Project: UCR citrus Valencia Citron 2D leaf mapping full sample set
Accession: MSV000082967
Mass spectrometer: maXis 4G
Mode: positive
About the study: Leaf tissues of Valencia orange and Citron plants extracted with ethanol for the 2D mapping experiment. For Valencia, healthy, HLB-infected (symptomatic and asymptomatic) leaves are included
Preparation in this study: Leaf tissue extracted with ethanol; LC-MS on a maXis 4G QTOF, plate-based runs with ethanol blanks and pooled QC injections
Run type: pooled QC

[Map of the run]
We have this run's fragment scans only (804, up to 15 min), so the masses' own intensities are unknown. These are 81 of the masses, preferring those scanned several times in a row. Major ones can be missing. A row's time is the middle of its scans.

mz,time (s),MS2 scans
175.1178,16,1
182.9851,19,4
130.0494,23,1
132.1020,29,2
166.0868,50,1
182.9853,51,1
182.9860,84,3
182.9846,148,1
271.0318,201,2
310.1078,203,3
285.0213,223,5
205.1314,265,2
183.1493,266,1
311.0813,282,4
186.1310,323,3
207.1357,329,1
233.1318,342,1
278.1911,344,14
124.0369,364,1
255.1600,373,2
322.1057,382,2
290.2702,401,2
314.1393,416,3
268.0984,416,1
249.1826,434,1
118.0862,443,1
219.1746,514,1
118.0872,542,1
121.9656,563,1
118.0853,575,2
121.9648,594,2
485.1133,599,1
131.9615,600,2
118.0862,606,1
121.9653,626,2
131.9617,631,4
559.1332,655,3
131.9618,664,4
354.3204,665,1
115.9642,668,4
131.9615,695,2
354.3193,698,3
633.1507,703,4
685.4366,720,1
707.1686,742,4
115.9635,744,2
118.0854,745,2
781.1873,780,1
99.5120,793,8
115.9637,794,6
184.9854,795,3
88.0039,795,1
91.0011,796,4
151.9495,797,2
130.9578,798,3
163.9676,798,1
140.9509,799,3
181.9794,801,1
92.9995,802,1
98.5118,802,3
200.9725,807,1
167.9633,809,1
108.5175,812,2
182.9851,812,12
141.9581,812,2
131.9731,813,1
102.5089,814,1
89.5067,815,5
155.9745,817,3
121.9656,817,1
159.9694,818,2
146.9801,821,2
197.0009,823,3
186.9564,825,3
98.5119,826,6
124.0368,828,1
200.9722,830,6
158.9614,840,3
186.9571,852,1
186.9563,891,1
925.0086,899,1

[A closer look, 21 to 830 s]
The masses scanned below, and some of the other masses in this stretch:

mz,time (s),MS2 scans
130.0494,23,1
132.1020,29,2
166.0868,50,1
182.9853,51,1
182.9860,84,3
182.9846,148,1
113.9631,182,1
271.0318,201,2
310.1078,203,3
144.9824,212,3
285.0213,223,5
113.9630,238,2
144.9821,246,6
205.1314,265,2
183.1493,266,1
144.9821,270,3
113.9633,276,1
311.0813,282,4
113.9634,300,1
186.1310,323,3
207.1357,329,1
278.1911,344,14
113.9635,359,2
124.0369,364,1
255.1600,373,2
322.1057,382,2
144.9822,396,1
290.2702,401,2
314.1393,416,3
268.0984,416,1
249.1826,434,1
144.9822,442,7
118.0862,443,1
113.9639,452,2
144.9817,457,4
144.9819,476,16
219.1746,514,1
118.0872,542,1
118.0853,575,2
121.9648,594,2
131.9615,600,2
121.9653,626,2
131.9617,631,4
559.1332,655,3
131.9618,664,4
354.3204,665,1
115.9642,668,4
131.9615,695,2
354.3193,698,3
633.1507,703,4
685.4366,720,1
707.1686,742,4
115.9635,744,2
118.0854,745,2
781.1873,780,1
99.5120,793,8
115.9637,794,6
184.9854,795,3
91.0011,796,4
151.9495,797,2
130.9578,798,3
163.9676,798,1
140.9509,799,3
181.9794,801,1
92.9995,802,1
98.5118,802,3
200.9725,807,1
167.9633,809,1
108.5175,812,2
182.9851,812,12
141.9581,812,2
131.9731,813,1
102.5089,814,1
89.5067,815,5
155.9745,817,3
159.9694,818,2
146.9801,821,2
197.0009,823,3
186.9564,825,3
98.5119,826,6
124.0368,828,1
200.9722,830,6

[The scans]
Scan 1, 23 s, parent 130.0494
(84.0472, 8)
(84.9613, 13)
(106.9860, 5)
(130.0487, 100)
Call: Ion formula probably C5H8NO3+.

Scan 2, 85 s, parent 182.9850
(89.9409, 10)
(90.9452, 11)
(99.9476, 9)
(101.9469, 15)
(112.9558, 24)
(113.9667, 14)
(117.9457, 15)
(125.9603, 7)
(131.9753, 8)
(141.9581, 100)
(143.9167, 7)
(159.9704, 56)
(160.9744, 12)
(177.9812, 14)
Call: Likely inorganic or metal-containing ion.

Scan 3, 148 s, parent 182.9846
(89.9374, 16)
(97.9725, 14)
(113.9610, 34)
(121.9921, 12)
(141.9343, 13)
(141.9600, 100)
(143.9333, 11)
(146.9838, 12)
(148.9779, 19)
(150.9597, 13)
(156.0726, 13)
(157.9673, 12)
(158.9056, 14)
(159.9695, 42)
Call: Likely inorganic or metal-containing ion. A better scan would help confirm this.

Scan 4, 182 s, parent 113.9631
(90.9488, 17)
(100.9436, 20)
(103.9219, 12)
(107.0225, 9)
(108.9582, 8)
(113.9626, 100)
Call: Reads as iron adduct ion (FeC2H4NO+). A better scan would help confirm this.

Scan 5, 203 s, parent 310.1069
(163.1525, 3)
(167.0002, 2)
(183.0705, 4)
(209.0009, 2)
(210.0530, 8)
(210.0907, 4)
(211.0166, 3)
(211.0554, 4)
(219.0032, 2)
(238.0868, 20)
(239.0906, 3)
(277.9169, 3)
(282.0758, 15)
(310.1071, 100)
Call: Ion C18H16NO4+, likely [M+H]+ of C18H15NO4; structure open.
Ranked candidates for C18H15NO4 [M+H]+:
- ethyl 4-(1,3-dioxo-4H-isoquinolin-2-yl)benzoate, CCOC(=O)c1ccc(N2C(=O)Cc3ccccc3C2=O)cc1, p=0.23
- other, p=0.77
Fragment ions:
- 310.1071 precursor
- 282.0758 C16H12NO4+ loss of C2H4
- 238.0868 C15H12NO2+ loss of C3H4O2
- 210.0907 C14H12NO+
- 210.0530 C13H8NO2+

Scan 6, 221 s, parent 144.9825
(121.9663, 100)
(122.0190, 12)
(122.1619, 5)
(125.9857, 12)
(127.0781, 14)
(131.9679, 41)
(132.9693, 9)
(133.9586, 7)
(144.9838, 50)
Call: Ion formula probably C5H2N2NaS+. A better scan would help confirm this. Some main peaks are unassigned, so the spectrum may be mixed.

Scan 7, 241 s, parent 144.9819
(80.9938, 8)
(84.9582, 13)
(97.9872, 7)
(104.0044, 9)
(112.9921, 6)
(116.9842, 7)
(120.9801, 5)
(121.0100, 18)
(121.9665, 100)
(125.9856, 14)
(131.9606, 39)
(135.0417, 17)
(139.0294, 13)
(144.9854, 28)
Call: Ion formula probably C5H2N2NaS+. A better scan would help confirm this. Some main peaks are unassigned, so the spectrum may be mixed.

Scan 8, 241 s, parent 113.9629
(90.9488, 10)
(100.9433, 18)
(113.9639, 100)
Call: Likely inorganic or metal-containing ion. A better scan would help confirm this.

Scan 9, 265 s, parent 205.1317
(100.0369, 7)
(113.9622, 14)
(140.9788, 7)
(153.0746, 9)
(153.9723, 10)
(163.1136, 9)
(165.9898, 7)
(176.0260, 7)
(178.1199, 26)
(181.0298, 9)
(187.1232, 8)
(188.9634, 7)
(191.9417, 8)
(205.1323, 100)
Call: Ion formula C10H18N2NaO+; adduct and structure open. This ion alone may not settle the call.

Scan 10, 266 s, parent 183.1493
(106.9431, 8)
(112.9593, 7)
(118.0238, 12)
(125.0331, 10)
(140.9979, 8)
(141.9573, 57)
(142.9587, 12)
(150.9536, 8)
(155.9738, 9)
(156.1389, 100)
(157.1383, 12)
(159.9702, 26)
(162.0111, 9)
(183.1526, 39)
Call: Ion formula C10H19N2O+; adduct and structure open. A better scan would help confirm this.

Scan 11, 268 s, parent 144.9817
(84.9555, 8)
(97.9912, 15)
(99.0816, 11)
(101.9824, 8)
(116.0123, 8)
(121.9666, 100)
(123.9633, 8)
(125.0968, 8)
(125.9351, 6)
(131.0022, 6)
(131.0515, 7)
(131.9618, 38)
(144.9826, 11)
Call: Ion formula probably C5H2N2NaS+. A better scan would help confirm this. Some main peaks are unassigned, so the spectrum may be mixed.

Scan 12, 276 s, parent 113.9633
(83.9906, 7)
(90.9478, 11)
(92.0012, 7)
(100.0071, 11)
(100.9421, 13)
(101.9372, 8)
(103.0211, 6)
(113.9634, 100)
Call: Reads as iron adduct ion (FeC2H4NO+). A better scan would help confirm this.

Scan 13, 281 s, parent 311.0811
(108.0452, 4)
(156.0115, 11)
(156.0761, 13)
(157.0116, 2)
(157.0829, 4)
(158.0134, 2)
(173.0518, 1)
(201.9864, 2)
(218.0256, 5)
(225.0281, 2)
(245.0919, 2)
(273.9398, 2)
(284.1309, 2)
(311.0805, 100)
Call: Likely Sulfadimethoxine, COc1cc(NS(=O)(=O)c2ccc(N)cc2)nc(OC)n1 (C12H14N4O4S, [M+H]+). Likely class: Benzene and substituted derivatives.
Ranked candidates for C12H14N4O4S [M+H]+:
- Sulfadimethoxine, COc1cc(NS(=O)(=O)c2ccc(N)cc2)nc(OC)n1, p=0.78
- Sulfadoxine, COc1ncnc(NS(=O)(=O)c2ccc(N)cc2)c1OC, p=0.09
- sulphamoprine, COc1cc(OC)nc(NS(=O)(=O)c2ccc(N)cc2)n1, p=0.06
- other, p=0.07
Fragment ions:
- 311.0805 precursor
- 218.0256 C11H8NO2S+ loss of CH7N3O2
- 156.0761 C6H10N3O2+
- 156.0115 C6H6NO2S+
- 108.0452 C6H6NO+

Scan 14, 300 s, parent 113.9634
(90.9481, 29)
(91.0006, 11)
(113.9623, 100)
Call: Likely inorganic or metal-containing ion. A better scan would help confirm this.

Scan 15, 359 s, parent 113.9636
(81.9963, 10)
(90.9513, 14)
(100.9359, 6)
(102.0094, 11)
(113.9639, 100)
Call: Likely inorganic or metal-containing ion. A better scan would help confirm this.

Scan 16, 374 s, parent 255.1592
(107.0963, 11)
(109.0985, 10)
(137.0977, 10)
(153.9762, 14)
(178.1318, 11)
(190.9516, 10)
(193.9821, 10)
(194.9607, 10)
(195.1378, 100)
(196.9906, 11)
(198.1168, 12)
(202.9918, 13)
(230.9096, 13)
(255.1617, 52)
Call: Precursor loses C2H4O2 to 195.1378.

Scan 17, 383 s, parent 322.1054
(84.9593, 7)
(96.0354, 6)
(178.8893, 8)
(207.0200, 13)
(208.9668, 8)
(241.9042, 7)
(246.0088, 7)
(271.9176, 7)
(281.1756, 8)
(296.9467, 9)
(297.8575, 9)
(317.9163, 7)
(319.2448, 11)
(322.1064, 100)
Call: Ion formula C17H17NNaO4+; adduct and structure open. This ion alone may not settle the call.

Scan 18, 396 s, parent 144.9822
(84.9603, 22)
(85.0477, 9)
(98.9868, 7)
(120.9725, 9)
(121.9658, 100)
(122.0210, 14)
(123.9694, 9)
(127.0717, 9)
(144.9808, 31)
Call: Likely inorganic or metal-containing ion.

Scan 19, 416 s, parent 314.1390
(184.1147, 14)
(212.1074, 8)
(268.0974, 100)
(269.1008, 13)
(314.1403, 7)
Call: Likely Coumarin 314, CCOC(=O)c1cc2cc3c4c(c2oc1=O)CCCN4CCC3 (C18H19NO4, [M+H]+). Likely class: Coumarins and derivatives. A better scan would help confirm this.
Ranked candidates for C18H19NO4 [M+H]+:
- Coumarin 314, CCOC(=O)c1cc2cc3c4c(c2oc1=O)CCCN4CCC3, p=0.87
- other, p=0.13
Fragment ions:
- 314.1403 precursor
- 268.0974 C16H14NO3+ loss of C2H6O
- 212.1074 C14H14NO+

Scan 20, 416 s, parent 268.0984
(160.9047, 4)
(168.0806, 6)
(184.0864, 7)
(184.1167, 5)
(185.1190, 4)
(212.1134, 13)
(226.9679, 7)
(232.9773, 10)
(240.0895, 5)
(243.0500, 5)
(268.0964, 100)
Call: Ion formula C16H14NO3+; adduct and structure open. A better scan would help confirm this.

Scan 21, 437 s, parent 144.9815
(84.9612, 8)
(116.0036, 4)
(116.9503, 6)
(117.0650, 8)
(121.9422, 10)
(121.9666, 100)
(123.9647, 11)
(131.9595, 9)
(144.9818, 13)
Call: Likely inorganic or metal-containing ion.

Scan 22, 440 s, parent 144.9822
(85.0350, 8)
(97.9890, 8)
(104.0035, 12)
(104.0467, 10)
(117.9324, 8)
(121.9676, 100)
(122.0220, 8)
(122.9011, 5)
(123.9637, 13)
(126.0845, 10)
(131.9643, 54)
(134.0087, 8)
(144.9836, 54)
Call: Likely inorganic or metal-containing ion.

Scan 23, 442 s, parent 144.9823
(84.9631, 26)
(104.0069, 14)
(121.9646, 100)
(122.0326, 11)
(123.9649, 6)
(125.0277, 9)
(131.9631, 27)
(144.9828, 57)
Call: Likely inorganic or metal-containing ion.

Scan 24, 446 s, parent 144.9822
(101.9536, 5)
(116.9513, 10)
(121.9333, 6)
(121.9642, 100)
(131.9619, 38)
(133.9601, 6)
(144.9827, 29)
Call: Likely inorganic or metal-containing ion.

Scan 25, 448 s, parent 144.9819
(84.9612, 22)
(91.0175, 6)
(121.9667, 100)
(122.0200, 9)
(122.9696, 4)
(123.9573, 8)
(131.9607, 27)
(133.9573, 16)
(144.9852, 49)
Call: Likely inorganic or metal-containing ion.

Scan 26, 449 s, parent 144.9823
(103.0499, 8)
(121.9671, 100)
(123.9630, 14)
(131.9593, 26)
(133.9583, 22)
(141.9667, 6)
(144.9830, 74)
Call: Likely inorganic or metal-containing ion.

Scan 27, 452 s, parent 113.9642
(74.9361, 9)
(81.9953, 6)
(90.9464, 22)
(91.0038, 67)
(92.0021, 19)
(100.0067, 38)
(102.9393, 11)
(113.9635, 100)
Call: Likely inorganic or metal-containing ion. A better scan would help confirm this.

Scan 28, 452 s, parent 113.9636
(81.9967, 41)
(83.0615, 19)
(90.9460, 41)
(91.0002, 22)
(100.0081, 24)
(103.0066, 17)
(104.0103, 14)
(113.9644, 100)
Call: Likely inorganic or metal-containing ion. A better scan would help confirm this.

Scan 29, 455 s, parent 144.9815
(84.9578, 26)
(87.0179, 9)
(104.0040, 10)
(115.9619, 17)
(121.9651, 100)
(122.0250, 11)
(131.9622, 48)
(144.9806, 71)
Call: Likely inorganic or metal-containing ion.

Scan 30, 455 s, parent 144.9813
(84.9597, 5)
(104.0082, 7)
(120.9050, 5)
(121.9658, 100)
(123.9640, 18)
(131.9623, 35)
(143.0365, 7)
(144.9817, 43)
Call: Likely inorganic or metal-containing ion.

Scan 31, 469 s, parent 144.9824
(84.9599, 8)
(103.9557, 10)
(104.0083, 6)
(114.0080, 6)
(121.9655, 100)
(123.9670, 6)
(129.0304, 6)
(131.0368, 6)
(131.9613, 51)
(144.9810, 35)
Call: Likely inorganic or metal-containing ion.

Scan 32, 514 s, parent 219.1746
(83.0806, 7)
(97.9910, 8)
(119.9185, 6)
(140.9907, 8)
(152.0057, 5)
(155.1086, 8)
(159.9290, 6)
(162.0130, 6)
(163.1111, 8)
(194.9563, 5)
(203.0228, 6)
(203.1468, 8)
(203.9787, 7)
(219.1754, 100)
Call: Ion formula probably C15H23O+. The call may need more than this one scan.

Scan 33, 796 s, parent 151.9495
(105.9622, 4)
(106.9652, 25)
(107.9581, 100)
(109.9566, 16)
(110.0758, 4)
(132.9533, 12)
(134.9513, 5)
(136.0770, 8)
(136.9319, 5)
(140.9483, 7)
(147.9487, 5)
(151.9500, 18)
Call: Likely inorganic or metal-containing ion.

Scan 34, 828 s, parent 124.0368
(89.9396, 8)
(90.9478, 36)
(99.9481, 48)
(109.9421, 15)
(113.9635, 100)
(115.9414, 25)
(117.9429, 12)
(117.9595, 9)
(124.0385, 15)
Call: Likely inorganic or metal-containing ion.

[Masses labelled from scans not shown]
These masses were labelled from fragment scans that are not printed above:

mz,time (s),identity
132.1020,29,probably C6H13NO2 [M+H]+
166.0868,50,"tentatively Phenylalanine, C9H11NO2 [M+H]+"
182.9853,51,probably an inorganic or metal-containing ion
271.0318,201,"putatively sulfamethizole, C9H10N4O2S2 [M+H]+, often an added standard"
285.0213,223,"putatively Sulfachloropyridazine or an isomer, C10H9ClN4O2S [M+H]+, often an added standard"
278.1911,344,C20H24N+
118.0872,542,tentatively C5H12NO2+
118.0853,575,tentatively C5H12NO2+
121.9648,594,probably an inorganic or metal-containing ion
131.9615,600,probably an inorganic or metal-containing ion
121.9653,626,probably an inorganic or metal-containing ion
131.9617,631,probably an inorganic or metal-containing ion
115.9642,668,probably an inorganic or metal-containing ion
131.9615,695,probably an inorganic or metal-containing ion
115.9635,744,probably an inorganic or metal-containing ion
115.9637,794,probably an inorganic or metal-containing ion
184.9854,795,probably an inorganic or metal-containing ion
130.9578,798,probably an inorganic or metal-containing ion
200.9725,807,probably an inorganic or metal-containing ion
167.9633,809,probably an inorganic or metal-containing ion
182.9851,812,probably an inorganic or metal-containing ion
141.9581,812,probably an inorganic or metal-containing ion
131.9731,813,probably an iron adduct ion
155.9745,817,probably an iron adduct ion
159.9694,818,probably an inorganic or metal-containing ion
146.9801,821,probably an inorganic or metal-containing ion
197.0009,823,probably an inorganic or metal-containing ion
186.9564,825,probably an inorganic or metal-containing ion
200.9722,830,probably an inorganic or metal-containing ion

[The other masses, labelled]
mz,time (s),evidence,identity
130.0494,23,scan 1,tentatively C5H8NO3+
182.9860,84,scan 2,probably an inorganic or metal-containing ion
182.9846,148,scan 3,probably an inorganic or metal-containing ion
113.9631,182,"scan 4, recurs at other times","probably an iron adduct ion (perhaps background, or a peak's tail)"
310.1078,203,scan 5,probably C18H15NO4 [M+H]+
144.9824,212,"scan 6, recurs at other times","tentatively C5H2N2NaS+ (the spectrum may be mixed) (perhaps background, or a peak's tail)"
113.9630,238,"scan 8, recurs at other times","probably an inorganic or metal-containing ion (perhaps background, or a peak's tail)"
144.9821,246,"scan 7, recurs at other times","tentatively C5H2N2NaS+ (the spectrum may be mixed) (perhaps background, or a peak's tail)"
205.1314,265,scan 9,probably C10H18N2NaO+
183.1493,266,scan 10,probably C10H19N2O+
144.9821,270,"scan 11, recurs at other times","tentatively C5H2N2NaS+ (the spectrum may be mixed) (perhaps background, or a peak's tail)"
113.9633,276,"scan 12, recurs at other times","probably an iron adduct ion (perhaps background, or a peak's tail)"
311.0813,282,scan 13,"likely Sulfadimethoxine, C12H14N4O4S [M+H]+, often an added standard"
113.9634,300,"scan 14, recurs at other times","probably an inorganic or metal-containing ion (perhaps background, or a peak's tail)"
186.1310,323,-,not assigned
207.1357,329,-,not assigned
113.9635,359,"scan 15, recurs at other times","probably an inorganic or metal-containing ion (perhaps background, or a peak's tail)"
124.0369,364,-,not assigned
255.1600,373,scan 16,not assigned
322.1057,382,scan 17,probably C17H17NNaO4+
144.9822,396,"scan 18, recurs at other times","probably an inorganic or metal-containing ion (perhaps background, or a peak's tail)"
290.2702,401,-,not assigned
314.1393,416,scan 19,"likely Coumarin 314, C18H19NO4 [M+H]+, usually a lab contaminant"
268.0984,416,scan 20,probably C16H14NO3+
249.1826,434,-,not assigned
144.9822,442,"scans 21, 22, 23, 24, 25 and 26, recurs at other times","probably an inorganic or metal-containing ion (perhaps background, or a peak's tail)"
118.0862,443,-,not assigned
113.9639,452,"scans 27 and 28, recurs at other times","probably an inorganic or metal-containing ion (perhaps background, or a peak's tail)"
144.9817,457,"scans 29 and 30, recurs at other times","probably an inorganic or metal-containing ion (perhaps background, or a peak's tail)"
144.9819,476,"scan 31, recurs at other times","probably an inorganic or metal-containing ion (perhaps background, or a peak's tail)"
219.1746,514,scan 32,tentatively C15H23O+
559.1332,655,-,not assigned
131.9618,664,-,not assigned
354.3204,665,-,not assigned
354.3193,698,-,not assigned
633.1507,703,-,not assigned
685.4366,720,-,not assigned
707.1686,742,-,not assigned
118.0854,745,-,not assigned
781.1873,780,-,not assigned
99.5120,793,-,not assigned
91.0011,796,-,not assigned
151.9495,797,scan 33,probably an inorganic or metal-containing ion
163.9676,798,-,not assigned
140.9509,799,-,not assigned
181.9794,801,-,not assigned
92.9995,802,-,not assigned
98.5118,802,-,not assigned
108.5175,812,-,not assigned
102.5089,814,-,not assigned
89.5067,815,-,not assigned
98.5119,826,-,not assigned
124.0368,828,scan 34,probably an inorganic or metal-containing ion